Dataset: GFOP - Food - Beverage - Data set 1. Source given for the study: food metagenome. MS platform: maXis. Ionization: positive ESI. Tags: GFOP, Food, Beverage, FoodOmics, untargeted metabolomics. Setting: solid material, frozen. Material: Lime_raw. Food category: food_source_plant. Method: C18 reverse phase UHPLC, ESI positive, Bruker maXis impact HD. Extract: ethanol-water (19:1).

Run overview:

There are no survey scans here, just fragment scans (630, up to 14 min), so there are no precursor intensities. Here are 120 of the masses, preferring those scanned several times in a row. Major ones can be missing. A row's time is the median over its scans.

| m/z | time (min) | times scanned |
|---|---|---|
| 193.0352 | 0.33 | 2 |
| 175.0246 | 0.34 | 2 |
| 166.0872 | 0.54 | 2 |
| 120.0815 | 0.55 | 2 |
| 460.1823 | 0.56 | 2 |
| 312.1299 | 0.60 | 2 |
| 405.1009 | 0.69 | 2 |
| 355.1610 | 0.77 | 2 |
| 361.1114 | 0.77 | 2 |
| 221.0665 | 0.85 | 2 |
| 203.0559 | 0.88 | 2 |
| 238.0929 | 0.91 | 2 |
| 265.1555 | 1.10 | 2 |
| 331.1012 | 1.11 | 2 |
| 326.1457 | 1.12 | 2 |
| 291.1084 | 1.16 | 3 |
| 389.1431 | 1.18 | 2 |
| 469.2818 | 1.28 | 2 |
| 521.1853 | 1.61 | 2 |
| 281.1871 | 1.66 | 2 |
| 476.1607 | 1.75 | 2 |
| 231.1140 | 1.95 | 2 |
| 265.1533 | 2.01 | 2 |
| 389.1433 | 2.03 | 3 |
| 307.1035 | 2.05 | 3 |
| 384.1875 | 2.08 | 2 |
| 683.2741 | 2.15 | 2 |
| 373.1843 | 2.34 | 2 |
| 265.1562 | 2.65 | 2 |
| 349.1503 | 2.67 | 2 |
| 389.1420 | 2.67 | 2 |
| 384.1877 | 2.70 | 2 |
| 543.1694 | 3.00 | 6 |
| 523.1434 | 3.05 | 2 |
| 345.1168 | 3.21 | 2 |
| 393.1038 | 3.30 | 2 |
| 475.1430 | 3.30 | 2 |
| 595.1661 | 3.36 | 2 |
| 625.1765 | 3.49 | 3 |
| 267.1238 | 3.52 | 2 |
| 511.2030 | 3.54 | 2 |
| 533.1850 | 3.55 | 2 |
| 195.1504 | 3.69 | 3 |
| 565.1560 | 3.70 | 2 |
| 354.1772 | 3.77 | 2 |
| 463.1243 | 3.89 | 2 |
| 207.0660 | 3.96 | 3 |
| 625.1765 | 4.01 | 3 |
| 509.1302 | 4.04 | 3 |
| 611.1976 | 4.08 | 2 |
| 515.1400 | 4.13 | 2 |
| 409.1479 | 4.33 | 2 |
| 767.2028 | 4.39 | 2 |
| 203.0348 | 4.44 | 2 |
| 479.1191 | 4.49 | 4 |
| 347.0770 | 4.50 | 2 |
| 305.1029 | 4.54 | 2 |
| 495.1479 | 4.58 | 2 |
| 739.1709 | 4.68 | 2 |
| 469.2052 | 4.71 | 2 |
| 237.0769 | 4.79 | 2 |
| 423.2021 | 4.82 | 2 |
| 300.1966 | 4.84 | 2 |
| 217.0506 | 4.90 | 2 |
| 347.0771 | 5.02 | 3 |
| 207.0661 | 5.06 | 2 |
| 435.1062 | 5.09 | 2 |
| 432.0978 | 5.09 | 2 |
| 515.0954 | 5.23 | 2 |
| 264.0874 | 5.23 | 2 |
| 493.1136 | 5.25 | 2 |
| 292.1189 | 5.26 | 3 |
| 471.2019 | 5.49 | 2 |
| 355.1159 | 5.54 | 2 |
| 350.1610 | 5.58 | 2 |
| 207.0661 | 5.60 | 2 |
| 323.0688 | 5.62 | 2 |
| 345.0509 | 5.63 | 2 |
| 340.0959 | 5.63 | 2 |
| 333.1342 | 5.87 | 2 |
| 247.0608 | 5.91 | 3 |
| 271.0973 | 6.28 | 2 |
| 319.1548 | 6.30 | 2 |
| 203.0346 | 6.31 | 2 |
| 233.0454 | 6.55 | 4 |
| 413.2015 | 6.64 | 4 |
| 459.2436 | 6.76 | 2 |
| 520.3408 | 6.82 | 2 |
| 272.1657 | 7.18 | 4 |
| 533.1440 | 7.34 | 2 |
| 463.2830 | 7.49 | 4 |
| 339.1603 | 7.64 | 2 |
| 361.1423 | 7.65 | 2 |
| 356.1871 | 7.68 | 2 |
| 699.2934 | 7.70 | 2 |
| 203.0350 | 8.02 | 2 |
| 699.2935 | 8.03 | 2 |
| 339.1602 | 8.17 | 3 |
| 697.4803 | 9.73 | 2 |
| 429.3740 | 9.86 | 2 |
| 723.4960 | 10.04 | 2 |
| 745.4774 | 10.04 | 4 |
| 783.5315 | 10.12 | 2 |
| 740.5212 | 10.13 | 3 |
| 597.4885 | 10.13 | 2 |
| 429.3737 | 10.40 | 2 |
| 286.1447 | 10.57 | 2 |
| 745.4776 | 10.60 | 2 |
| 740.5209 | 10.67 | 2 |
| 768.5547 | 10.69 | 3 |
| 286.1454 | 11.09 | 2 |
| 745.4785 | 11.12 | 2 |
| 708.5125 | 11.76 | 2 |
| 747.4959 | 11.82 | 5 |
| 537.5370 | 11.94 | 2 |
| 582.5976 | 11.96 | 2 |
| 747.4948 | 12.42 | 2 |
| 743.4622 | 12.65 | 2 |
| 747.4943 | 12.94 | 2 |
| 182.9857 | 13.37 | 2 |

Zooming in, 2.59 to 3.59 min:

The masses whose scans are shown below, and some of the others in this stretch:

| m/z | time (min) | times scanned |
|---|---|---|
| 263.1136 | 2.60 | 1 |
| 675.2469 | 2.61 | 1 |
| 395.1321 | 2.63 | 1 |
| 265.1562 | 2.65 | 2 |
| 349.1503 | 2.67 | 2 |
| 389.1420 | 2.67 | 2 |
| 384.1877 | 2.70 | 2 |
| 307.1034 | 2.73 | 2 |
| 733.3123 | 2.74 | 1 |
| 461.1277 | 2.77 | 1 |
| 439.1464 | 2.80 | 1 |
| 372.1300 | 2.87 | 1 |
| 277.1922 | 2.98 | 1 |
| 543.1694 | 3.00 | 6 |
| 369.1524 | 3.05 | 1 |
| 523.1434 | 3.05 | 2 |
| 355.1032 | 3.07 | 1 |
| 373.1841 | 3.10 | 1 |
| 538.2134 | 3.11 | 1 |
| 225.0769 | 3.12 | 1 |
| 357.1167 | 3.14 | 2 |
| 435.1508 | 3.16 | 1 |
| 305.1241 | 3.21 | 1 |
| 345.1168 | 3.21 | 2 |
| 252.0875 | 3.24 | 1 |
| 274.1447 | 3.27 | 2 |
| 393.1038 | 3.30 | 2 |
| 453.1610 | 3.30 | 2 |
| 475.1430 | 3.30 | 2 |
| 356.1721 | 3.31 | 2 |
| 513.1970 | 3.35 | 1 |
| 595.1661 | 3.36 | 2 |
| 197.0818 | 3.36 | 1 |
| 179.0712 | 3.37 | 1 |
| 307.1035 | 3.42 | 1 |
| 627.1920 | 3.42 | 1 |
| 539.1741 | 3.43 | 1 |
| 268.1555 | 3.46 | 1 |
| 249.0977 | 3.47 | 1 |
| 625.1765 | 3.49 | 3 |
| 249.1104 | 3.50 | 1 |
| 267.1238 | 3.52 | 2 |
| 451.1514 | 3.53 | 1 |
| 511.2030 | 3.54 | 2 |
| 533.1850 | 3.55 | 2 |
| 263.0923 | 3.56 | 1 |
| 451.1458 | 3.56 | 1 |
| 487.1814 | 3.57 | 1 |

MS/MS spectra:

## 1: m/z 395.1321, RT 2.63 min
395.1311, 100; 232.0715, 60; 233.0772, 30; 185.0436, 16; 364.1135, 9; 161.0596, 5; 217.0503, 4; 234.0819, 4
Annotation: Putatively Syringin (C17H24O9, [M+Na]+): COc1cc(C=CCO)cc(OC)c1OC1OC(CO)C(O)C(O)C1O No standard was run, so an isomer is possible.
Annotated peaks: 185.0436 = C6H10NaO5+ | 217.0503 = C12H9O4+ | 232.0715 = C11H13NaO4+• | 364.1135 = C16H21NaO8+• | 395.1311 = precursor

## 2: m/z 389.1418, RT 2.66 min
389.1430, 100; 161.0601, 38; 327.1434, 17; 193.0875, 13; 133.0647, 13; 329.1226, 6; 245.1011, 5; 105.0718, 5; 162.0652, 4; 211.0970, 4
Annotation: C15H26NaO10+; most likely C15H26O10 as [M+Na]+. No structure assigned.
Structure candidates for C15H26O10 [M+Na]+, most likely first: CC(C)OC1OC(COC(=O)CC(C)(O)CC(=O)O)C(O)C(O)C1O: 38% | CC(C)OC1OC(CO)C(OC(=O)CC(C)(O)CC(=O)O)C(O)C1O: 10% | none of these: 52%
Annotated peaks: 133.0647 = C9H9O+ | 161.0601 = C10H9O2+ | 193.0875 = C11H13O3+ | 211.0970 = C11H15O4+ | 245.1011 = C9H18NaO6+ | 327.1434 = C14H24NaO7+ (loss of CH2O3) | 329.1226 = C13H22NaO8+ (loss of C2H4O2) | 389.1430 = precursor

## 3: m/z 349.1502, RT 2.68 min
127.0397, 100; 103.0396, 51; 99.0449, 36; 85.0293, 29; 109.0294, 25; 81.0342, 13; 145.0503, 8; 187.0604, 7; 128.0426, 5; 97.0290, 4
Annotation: Elutes with scan 2, and together they fit one molecule, C15H26O10, as [M+Na]+ there and [M+H-H2O]+ here. That would make the ion C15H25O9+.
Annotated peaks: 81.0342 = C5H5O+ | 85.0293 = C4H5O2+ | 97.0290 = C5H5O2+ | 99.0449 = C5H7O2+ | 103.0396 = C4H7O3+ | 109.0294 = C6H5O2+ | 127.0397 = C6H7O3+ | 145.0503 = C6H9O4+ | 187.0604 = C8H11O5+

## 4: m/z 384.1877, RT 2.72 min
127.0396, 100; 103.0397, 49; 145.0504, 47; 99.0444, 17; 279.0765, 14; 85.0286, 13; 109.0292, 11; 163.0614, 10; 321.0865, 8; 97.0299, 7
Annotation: Elutes with scan 2, and together they fit one molecule, C15H26O10, as [M+Na]+ there and [M+NH4]+ here. That would make the ion C15H30NO10+.
Structure candidates for C15H26O10 [M+NH4]+, most likely first: CC(C)OC1OC(COC(=O)CC(C)(O)CC(=O)O)C(O)C(O)C1O: 13% | CC(C)OC1OC(CO)C(OC(=O)CC(C)(O)CC(=O)O)C(O)C1O: 7% | none of these: 80%
Annotated peaks: 85.0286 = C4H5O2+ | 97.0299 = C5H5O2+ | 99.0444 = C5H7O2+ | 103.0397 = C4H7O3+ | 109.0292 = C6H5O2+ | 127.0396 = C6H7O3+ | 145.0504 = C6H9O4+ | 163.0614 = C6H11O5+

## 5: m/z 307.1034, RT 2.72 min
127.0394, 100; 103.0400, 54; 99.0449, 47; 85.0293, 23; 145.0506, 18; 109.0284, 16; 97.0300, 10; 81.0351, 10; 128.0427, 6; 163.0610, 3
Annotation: Composition C12H19O9+; not identified further.
Annotated peaks: 85.0293 = C4H5O2+ | 97.0300 = C5H5O2+ | 99.0449 = C5H7O2+ | 103.0400 = C4H7O3+ | 109.0284 = C6H5O2+ | 127.0394 = C6H7O3+ | 145.0506 = C6H9O4+

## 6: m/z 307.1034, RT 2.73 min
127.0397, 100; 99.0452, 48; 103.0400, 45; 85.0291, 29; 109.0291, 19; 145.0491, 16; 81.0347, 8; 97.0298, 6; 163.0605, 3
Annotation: Composition C12H19O9+; not identified further.
Annotated peaks: 81.0347 = C5H5O+ | 85.0291 = C4H5O2+ | 97.0298 = C5H5O2+ | 99.0452 = C5H7O2+ | 103.0400 = C4H7O3+ | 109.0291 = C6H5O2+ | 127.0397 = C6H7O3+

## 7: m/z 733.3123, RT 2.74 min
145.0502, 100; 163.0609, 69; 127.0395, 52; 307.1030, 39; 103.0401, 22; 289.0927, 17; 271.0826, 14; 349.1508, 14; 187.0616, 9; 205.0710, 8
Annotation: Best ion formula, uncertain: C30H53O20+.
Annotated peaks: 103.0401 = C4H7O3+ | 127.0395 = C6H7O3+ | 145.0502 = C6H9O4+ | 163.0609 = C6H11O5+ | 187.0616 = C8H11O5+ | 205.0710 = C8H13O6+ | 271.0826 = C12H15O7+ | 289.0927 = C12H17O8+ | 307.1030 = C12H19O9+ | 349.1508 = C15H25O9+

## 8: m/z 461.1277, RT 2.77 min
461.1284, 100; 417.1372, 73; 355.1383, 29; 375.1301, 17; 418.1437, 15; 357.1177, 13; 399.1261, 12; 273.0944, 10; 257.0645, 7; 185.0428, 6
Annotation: C17H26NaO13+; most likely C17H26O13 as [M+Na]+. No structure assigned.
Annotated peaks: 185.0428 = C6H10NaO5+ | 257.0645 = C9H14NaO7+ | 273.0944 = C10H18NaO7+ | 355.1383 = C15H24NaO8+ | 399.1261 = C16H24NaO10+ (loss of CH2O3) | 417.1372 = C16H26NaO11+ (loss of CO2) | 461.1284 = precursor

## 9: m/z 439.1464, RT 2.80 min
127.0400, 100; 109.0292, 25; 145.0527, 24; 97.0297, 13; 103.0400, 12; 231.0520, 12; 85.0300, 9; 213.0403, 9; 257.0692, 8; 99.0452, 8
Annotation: Appears at about the same time as scan 8, and the two masses fit one molecule, C17H26O13, as [M+Na]+ there and [M+H]+ here. The ion is then C17H27O13+.
Annotated peaks: 97.0297 = C5H5O2+ | 99.0452 = C5H7O2+ | 103.0400 = C4H7O3+ | 109.0292 = C6H5O2+ | 127.0400 = C6H7O3+ | 213.0403 = C9H9O6+ | 231.0520 = C9H11O7+

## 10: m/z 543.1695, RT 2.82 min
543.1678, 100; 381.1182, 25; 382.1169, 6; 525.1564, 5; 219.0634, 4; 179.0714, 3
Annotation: C22H32NaO14+; most likely C22H32O14 as [M+Na]+. No structure assigned.
Annotated peaks: 179.0714 = C10H11O3+ | 219.0634 = C10H12NaO4+ | 381.1182 = C16H22NaO9+ | 543.1678 = precursor

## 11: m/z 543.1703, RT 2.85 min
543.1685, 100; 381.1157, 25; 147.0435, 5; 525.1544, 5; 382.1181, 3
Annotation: Best ion formula, uncertain: C22H32NaO14+. A better scan would help confirm this.
Annotated peaks: 381.1157 = C16H22NaO9+ | 543.1685 = precursor

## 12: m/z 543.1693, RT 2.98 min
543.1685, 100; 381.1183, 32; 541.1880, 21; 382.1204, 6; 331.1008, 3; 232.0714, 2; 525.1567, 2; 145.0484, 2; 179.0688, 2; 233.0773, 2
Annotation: Best ion formula, uncertain: C22H32NaO14+.
Annotated peaks: 145.0484 = C4H10NaO4+ | 179.0688 = C8H12NaO3+ | 331.1008 = C12H20NaO9+ | 381.1183 = C16H22NaO9+ | 543.1685 = precursor

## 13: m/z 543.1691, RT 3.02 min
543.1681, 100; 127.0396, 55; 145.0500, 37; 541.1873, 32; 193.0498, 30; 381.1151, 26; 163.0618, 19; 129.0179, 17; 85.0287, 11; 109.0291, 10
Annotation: Best ion formula, uncertain: C22H32NaO14+.
Annotated peaks: 85.0287 = C4H5O2+ | 109.0291 = C6H5O2+ | 127.0396 = C6H7O3+ | 129.0179 = C5H5O4+ | 145.0500 = C6H9O4+ | 163.0618 = C6H11O5+ | 193.0498 = C10H9O4+ | 381.1151 = C16H22NaO9+ | 543.1681 = precursor

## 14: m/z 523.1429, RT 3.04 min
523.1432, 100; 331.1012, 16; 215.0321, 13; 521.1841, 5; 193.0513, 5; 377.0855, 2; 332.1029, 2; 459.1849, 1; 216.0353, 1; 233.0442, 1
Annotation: [M+Na]+ of C22H28O13; probably COc1cc2ccc(=O)oc2cc1OC1OC(COC2OC(C)C(O)C(O)C2O)C(O)C(O)C1O or a near isomer.
Annotated peaks: 193.0513 = C10H9O4+ | 215.0321 = C10H8NaO4+ | 331.1012 = C12H20NaO9+ | 377.0855 = C16H18NaO9+ | 523.1432 = precursor

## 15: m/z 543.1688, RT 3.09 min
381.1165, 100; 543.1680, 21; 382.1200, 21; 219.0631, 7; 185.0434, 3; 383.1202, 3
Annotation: C22H32NaO14+; most likely C22H32O14 as [M+Na]+. No structure assigned.
Annotated peaks: 219.0631 = C10H12NaO4+ | 381.1165 = C16H22NaO9+ | 543.1680 = precursor

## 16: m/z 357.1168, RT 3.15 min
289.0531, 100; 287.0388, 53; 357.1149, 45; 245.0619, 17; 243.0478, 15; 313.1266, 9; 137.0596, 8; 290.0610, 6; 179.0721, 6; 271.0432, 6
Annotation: C14H22NaO9+; most likely C14H22O9 as [M+Na]+. No structure assigned.
Structure candidates for C14H22O9 [M+Na]+, most likely first: C=CC(C)(C)OC1OC(COC(=O)CC(=O)O)C(O)C(O)C1O (in silico): 9% | CC(C)=CCOC1OC(COC(=O)CC(=O)O)C(O)C(O)C1O (in silico): 3% | none of these: 88%
Annotated peaks: 137.0596 = C8H9O2+ | 179.0721 = C10H11O3+ | 243.0478 = C8H12NaO7+ | 271.0432 = C9H12NaO8+ (loss of C5H10O) | 287.0388 = C9H12NaO9+ (loss of C5H10) | 289.0531 = C9H14NaO9+ (loss of C5H8) | 313.1266 = C13H22NaO7+ (loss of CO2) | 357.1149 = precursor

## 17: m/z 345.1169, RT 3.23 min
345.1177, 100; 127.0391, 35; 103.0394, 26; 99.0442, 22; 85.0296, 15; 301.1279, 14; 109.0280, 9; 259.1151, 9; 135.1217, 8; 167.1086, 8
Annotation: Precursor loses CO2 to 301.1279, C3H2O3 to 259.1151. Tentative formulas, best first: C19H21O4S+ 0.75. The first would be C19H20O4S as [M+H]+. Assuming C19H21O4S+: assigned product ions: 301.1279 C18H21O2S+, 259.1151 C16H19OS+, 167.1086 C10H15O2+, 127.0391 C6H7O3+, 109.0280 C6H5O2+, 103.0394 C4H7O3+, 99.0442 C5H7O2+, 85.0296 C4H5O2+.

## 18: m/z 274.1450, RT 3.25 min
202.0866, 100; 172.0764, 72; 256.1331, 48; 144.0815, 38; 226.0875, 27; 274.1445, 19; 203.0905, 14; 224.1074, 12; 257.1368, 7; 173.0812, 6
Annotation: C16H20NO3+; most likely C16H19NO3 as [M+H]+. No structure assigned. Class: Quinolines and derivatives.
Structure candidates, most likely first: COc1c(CC2OC2(C)C)c(=O)n(C)c2ccccc12 as [M+H]+: 14% | Edulinine, COc1c(CC(O)C(C)(C)O)c(=O)n(C)c2ccccc12 as [M+H-H2O]+: 11% | Orijanone, COc1c(CC(=O)C(C)C)c(=O)n(C)c2ccccc12 as [M+H]+: 11% | COc1c2c(nc3c(C)cccc13)OC(C(C)(C)O)C2 as [M+H]+ (in silico): 6% | none of these: 58%
Annotated peaks: 144.0815 = C10H10N+ | 172.0764 = C11H10NO+ | 202.0866 = C12H12NO2+ (loss of C4H8O) | 224.1074 = C15H14NO+ | 226.0875 = C14H12NO2+ | 256.1331 = C16H18NO2+ (loss of H2O) | 274.1445 = precursor

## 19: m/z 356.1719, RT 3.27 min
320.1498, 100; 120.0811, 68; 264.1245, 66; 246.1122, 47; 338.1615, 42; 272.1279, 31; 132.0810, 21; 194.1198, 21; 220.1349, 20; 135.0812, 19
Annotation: Level 3: related to the [M+H]+ ion of a known compound, O=CC(NC(Cc1ccccc1)C(=O)O)C(O)C(O)C(O)CO, with +C2H4 (+28.0313 Da). (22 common, 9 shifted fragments) That gives C17H25NO7 ([M+H]+). The formula is firmer than the structure.
Annotated peaks: 120.0811 = C8H10N+ | 132.0810 = C9H10N+ | 135.0812 = C9H11O+ | 194.1198 = C11H16NO2+ | 220.1349 = C13H18NO2+ | 246.1122 = C14H16NO3+ | 264.1245 = C14H18NO4+ (loss of C3H8O3) | 272.1279 = C16H18NO3+ | 320.1498 = C17H22NO5+ (loss of 2 H2O) | 338.1615 = C17H24NO6+ (loss of H2O)

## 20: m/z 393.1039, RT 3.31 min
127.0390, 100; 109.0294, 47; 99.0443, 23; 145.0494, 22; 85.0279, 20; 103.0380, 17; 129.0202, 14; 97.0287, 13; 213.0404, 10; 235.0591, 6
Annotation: Composition C15H21O12+; not identified further.
Annotated peaks: 85.0279 = C4H5O2+ | 97.0287 = C5H5O2+ | 99.0443 = C5H7O2+ | 109.0294 = C6H5O2+ | 127.0390 = C6H7O3+ | 145.0494 = C6H9O4+ | 213.0404 = C9H9O6+

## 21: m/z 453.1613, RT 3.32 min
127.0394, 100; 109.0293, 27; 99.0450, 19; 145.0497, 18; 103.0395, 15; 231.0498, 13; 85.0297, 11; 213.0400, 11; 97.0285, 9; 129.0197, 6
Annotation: C18H29O13+; most likely C18H28O13 as [M+H]+. No structure assigned.
Annotated peaks: 85.0297 = C4H5O2+ | 97.0285 = C5H5O2+ | 99.0450 = C5H7O2+ | 103.0395 = C4H7O3+ | 109.0293 = C6H5O2+ | 127.0394 = C6H7O3+ | 129.0197 = C5H5O4+ | 145.0497 = C6H9O4+ | 213.0400 = C9H9O6+ | 231.0498 = C9H11O7+

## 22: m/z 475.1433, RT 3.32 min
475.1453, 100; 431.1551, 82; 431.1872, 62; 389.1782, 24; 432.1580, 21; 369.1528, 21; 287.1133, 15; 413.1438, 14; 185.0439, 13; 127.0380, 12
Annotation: Comes out with scan 21, and together they fit one molecule, C18H28O13, as [M+H]+ there and [M+Na]+ here. The ion is then C18H28NaO13+.
Annotated peaks: 127.0380 = C4H8NaO3+ | 185.0439 = C6H10NaO5+ | 369.1528 = C16H26NaO8+ | 413.1438 = C17H26NaO10+ (loss of CH2O3) | 431.1551 = C17H28NaO11+ (loss of CO2) | 475.1453 = precursor

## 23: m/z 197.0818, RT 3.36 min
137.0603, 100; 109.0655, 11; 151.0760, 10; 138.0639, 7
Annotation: Composition C10H13O4+; not identified further.
Annotated peaks: 109.0655 = C7H9O+ (loss of C3H4O3) | 137.0603 = C8H9O2+ (loss of C2H4O2) | 151.0760 = C9H11O2+ (loss of CH2O2)

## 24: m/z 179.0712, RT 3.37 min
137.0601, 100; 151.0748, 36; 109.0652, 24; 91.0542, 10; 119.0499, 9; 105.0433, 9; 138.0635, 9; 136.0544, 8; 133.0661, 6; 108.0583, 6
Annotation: Composition C10H11O3+; not identified further.
Annotated peaks: 91.0542 = C7H7+ (loss of C3H4O3) | 109.0652 = C7H9O+ (loss of C3H2O2) | 119.0499 = C8H7O+ (loss of C2H4O2) | 133.0661 = C9H9O+ (loss of CH2O2) | 137.0601 = C8H9O2+ (loss of C2H2O)

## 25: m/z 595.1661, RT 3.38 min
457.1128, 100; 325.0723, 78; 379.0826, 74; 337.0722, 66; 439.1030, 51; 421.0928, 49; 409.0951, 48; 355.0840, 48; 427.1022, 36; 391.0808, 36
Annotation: Composition C27H31O15+; not identified further.

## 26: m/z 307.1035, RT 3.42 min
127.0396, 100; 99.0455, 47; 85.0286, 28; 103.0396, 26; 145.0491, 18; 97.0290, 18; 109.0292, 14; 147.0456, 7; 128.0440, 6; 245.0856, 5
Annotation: Composition C12H19O9+; not identified further.
Annotated peaks: 85.0286 = C4H5O2+ | 97.0290 = C5H5O2+ | 99.0455 = C5H7O2+ | 103.0396 = C4H7O3+ | 109.0292 = C6H5O2+ | 127.0396 = C6H7O3+ | 147.0456 = C9H7O2+

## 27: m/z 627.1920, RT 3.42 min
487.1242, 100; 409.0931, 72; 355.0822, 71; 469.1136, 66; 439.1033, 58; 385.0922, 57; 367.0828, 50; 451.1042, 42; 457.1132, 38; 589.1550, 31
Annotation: Composition C28H35O16+; not identified further. A better scan would help confirm this.

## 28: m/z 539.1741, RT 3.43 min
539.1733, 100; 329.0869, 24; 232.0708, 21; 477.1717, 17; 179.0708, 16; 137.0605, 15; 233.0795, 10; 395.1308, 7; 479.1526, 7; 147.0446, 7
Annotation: C23H32NaO13+; most likely C23H32O13 as [M+Na]+. No structure assigned.
Structure candidates for C23H32O13 [M+Na]+, most likely first: COc1cc(C=CCO)cc(OC)c1OC1OC(COC(=O)CC(C)(O)CC(=O)O)C(O)C(O)C1O: 51% | COC(=O)CCc1ccc(OC)cc1OC1OC(COC(=O)CC(C)(O)CC(=O)O)C(O)C(O)C1O: 10% | none of these: 39%
Annotated peaks: 137.0605 = C8H9O2+ | 147.0446 = C9H7O2+ | 179.0708 = C10H11O3+ | 232.0708 = C11H13NaO4+• | 233.0795 = C11H14NaO4+ | 395.1308 = C17H24NaO9+ | 479.1526 = C21H28NaO11+ (loss of C2H4O2) | 539.1733 = precursor

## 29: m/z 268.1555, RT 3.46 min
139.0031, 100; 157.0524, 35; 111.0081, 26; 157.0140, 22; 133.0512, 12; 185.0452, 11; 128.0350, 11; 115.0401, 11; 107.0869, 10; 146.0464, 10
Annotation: Best ion formula, uncertain: C14H22NO4+.
Annotated peaks: 107.0869 = C8H11+ | 111.0081 = C5H3O3+ | 115.0401 = C5H7O3+ | 128.0350 = C5H6NO3+ | 133.0512 = C5H9O4+ | 146.0464 = C5H8NO4+

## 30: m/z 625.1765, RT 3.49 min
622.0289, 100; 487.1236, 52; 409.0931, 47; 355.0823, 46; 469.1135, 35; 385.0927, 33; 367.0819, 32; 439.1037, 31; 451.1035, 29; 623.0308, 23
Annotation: Composition C28H33O16+; not identified further. Much of the strong signal is not assigned to this ion.

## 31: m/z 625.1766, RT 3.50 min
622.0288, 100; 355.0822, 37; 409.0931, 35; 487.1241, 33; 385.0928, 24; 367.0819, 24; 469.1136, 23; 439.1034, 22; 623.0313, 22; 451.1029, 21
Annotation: Composition C28H33O16+; not identified further. Much of the strong signal is not assigned to this ion.

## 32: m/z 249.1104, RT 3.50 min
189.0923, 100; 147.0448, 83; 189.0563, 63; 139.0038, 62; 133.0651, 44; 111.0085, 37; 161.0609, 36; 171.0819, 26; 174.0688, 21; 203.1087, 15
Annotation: Best ion formula, uncertain: C12H18NaO4+. This ion alone may not settle the call.
Annotated peaks: 111.0085 = C5H3O3+ | 133.0651 = C9H9O+ | 147.0448 = C9H7O2+ | 161.0609 = C10H9O2+ | 171.0819 = C12H11O+ | 189.0923 = C12H13O2+

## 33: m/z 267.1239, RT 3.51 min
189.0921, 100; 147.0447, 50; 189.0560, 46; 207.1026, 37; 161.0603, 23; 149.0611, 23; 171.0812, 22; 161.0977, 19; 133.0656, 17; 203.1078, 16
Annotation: Composition C14H19O5+; not identified further.
Annotated peaks: 133.0656 = C9H9O+ | 147.0447 = C9H7O2+ | 149.0611 = C9H9O2+ | 161.0603 = C10H9O2+ | 161.0977 = C11H13O+ | 171.0812 = C12H11O+ | 189.0560 = C11H9O3+ | 189.0921 = C12H13O2+ (loss of C2H6O3) | 203.1078 = C13H15O2+ (loss of CH2O2 + H2O) | 207.1026 = C12H15O3+ (loss of C2H4O2)

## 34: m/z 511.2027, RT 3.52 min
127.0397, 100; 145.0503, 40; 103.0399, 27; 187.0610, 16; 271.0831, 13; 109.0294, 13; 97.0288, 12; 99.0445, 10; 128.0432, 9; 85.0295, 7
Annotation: C21H35O14+; most likely C21H34O14 as [M+H]+. No structure assigned.
Annotated peaks: 85.0295 = C4H5O2+ | 97.0288 = C5H5O2+ | 99.0445 = C5H7O2+ | 103.0399 = C4H7O3+ | 109.0294 = C6H5O2+ | 127.0397 = C6H7O3+ | 145.0503 = C6H9O4+ | 187.0610 = C8H11O5+ | 271.0831 = C12H15O7+

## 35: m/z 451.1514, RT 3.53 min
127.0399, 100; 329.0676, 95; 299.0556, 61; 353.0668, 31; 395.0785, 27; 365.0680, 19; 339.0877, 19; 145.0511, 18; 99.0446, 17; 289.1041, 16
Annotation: Tentative formulas, best first: C24H23N2O7+ 0.17.

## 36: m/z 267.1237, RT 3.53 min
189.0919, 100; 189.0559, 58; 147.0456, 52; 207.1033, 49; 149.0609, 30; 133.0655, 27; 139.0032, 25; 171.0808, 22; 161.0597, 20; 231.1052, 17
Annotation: C14H19O5+; most likely C14H18O5 as [M+H]+. No structure assigned.
Structure candidates for C14H18O5 [M+H]+, most likely first: CC(C)(O)C1Cc2c(ccc(CCC(=O)O)c2O)O1: 26% | CC(C)(O)C1Cc2ccc(CCC(=O)O)c(O)c2O1: 20% | CC(C)(O)C1Cc2cc(CCC(=O)O)c(O)cc2O1 (in silico): 4% | CC1(C)Oc2cc(O)c(CCC(=O)O)cc2CC1O: 4% | none of these: 46%
Annotated peaks: 133.0655 = C9H9O+ | 147.0456 = C9H7O2+ | 149.0609 = C9H9O2+ | 161.0597 = C10H9O2+ | 171.0808 = C12H11O+ | 189.0559 = C11H9O3+ | 189.0919 = C12H13O2+ (loss of C2H6O3) | 207.1033 = C12H15O3+ (loss of C2H4O2)

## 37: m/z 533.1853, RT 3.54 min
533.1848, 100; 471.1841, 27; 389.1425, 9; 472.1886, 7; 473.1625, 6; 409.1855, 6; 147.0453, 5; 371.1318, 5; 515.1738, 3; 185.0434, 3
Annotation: Comes out with scan 34, and the two masses fit one molecule, C21H34O14, as [M+H]+ there and [M+Na]+ here. That would make the ion C21H34NaO14+.
Annotated peaks: 147.0453 = C9H7O2+ | 185.0434 = C6H10NaO5+ | 371.1318 = C15H24NaO9+ | 389.1425 = C15H26NaO10+ | 409.1855 = C19H30NaO8+ | 471.1841 = C20H32NaO11+ (loss of CH2O3) | 473.1625 = C19H30NaO12+ (loss of C2H4O2) | 515.1738 = C21H32NaO13+ (loss of H2O) | 533.1848 = precursor

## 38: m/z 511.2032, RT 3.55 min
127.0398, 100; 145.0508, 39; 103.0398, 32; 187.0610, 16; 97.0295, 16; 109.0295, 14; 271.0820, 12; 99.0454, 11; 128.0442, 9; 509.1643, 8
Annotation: C21H35O14+; most likely C21H34O14 as [M+H]+. No structure assigned.
Annotated peaks: 97.0295 = C5H5O2+ | 99.0454 = C5H7O2+ | 103.0398 = C4H7O3+ | 109.0295 = C6H5O2+ | 127.0398 = C6H7O3+ | 145.0508 = C6H9O4+ | 187.0610 = C8H11O5+ | 271.0820 = C12H15O7+

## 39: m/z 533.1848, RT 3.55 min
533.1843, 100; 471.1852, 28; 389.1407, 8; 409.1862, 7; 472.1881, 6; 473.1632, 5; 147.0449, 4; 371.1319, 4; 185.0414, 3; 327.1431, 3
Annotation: Elutes with scan 34, and together they fit one molecule, C21H34O14, as [M+H]+ there and [M+Na]+ here. So this ion is probably C21H34NaO14+.
Annotated peaks: 147.0449 = C9H7O2+ | 327.1431 = C14H24NaO7+ | 371.1319 = C15H24NaO9+ | 409.1862 = C19H30NaO8+ | 471.1852 = C20H32NaO11+ (loss of CH2O3) | 473.1632 = C19H30NaO12+ (loss of C2H4O2) | 533.1843 = precursor

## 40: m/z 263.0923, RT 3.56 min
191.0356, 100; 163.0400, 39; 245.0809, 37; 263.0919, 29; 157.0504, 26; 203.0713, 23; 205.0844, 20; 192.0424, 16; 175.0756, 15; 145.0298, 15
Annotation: C14H15O5+; most likely C14H14O5 as [M+H]+. No structure assigned.
Structure candidates for C14H14O5 [M+H]+, most likely first: Rutaretin, CC(C)(O)C1Cc2cc3ccc(=O)oc3c(O)c2O1: 49% | none of these: 51%
Annotated peaks: 145.0298 = C9H5O2+ | 157.0504 = C7H9O4+ | 163.0400 = C9H7O3+ | 175.0756 = C11H11O2+ (loss of C3H4O3) | 191.0356 = C10H7O4+ (loss of C4H8O) | 192.0424 = C10H8O4+• | 203.0713 = C12H11O3+ (loss of C2H4O2) | 245.0809 = C14H13O4+ (loss of H2O) | 263.0919 = precursor

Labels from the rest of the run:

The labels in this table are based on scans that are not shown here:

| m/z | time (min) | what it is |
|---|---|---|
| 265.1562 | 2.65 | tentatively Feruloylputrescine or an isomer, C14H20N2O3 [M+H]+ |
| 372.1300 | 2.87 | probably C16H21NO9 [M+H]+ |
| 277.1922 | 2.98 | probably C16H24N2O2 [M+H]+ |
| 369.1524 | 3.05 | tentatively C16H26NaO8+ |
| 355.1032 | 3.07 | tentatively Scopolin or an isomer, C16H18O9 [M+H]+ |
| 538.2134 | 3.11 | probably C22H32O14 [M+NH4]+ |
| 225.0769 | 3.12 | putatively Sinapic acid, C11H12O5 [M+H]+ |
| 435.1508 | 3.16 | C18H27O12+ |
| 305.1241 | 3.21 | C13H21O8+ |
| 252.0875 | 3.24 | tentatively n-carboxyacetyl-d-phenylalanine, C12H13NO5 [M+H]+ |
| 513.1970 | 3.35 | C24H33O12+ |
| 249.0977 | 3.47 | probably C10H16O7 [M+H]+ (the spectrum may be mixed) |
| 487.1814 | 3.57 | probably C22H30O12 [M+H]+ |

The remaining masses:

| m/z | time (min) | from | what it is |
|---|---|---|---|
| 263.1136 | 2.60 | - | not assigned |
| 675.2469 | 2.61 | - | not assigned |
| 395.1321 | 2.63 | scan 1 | putatively Syringin or an isomer, C17H24O9 [M+Na]+ |
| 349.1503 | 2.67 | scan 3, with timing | probably [M+H-H2O]+ of the molecule that gives 384.1877 (C15H26O10) |
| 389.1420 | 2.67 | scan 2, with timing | probably [M+Na]+ of the molecule that gives 384.1877 (C15H26O10) |
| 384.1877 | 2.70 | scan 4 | probably C15H26O10 [M+NH4]+ |
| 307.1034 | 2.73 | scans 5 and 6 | C12H19O9+ |
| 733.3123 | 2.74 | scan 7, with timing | probably [2M+H]+ of the molecule that gives 384.1877 (C15H26O10) |
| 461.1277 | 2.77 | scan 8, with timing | probably [M+Na]+ of the molecule that gives 439.1464 (C17H26O13) |
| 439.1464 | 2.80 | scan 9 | probably C17H26O13 [M+H]+ |
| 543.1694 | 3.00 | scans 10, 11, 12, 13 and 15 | probably C22H32O14 [M+Na]+ |
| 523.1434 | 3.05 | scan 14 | likely COc1cc2ccc(=O)oc2cc1OC1OC(COC2OC(C)C(O)C(O)C2O)C(O)C(O)C1O or an isomer, C22H28O13 [M+Na]+ |
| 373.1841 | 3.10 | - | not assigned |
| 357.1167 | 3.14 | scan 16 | probably C14H22O9 [M+Na]+ |
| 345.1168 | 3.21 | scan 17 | not assigned |
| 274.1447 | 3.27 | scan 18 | probably C16H19NO3 [M+H]+ |
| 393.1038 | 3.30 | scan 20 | C15H21O12+ |
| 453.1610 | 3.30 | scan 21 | probably C18H28O13 [M+H]+ |
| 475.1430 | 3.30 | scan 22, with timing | probably [M+Na]+ of the molecule that gives 453.1610 (C18H28O13) |
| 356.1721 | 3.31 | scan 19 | probably C17H25NO7 [M+H]+ |
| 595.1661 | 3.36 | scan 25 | probably C27H31O15+ |
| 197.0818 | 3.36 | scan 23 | C10H13O4+ |
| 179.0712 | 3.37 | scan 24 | C10H11O3+ |
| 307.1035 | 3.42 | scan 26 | C12H19O9+ |
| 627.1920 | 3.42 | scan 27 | probably C28H35O16+ |
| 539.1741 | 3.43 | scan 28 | probably C23H32O13 [M+Na]+ |
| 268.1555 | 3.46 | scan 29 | tentatively C14H22NO4+ |
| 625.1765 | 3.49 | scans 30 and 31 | probably C28H33O16+ (the spectrum may be mixed) |
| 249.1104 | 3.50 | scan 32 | tentatively C12H18NaO4+ |
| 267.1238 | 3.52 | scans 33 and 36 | probably C14H18O5 [M+H]+ |
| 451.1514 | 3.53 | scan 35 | not assigned |
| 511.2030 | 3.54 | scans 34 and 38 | probably C21H34O14 [M+H]+ |
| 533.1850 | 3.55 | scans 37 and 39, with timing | probably [M+Na]+ of the molecule that gives 511.2030 (C21H34O14) |
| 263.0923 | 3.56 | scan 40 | probably C14H14O5 [M+H]+ |
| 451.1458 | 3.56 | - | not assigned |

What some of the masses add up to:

- At 2.70 min, 4 masses probably come from one molecule, C15H26O10: 384.1877 [M+NH4]+, 389.1420 [M+Na]+, 349.1503 [M+H-H2O]+ and 733.3123 [2M+H]+.
- At 2.80 min, 2 masses probably come from one molecule, C17H26O13: 439.1464 [M+H]+ and 461.1277 [M+Na]+.
- At 3.30 min, 2 masses probably come from one molecule, C18H28O13: 453.1610 [M+H]+ and 475.1430 [M+Na]+.
- At 3.54 min, 2 masses probably come from one molecule, C21H34O14: 511.2030 [M+H]+ and 533.1850 [M+Na]+.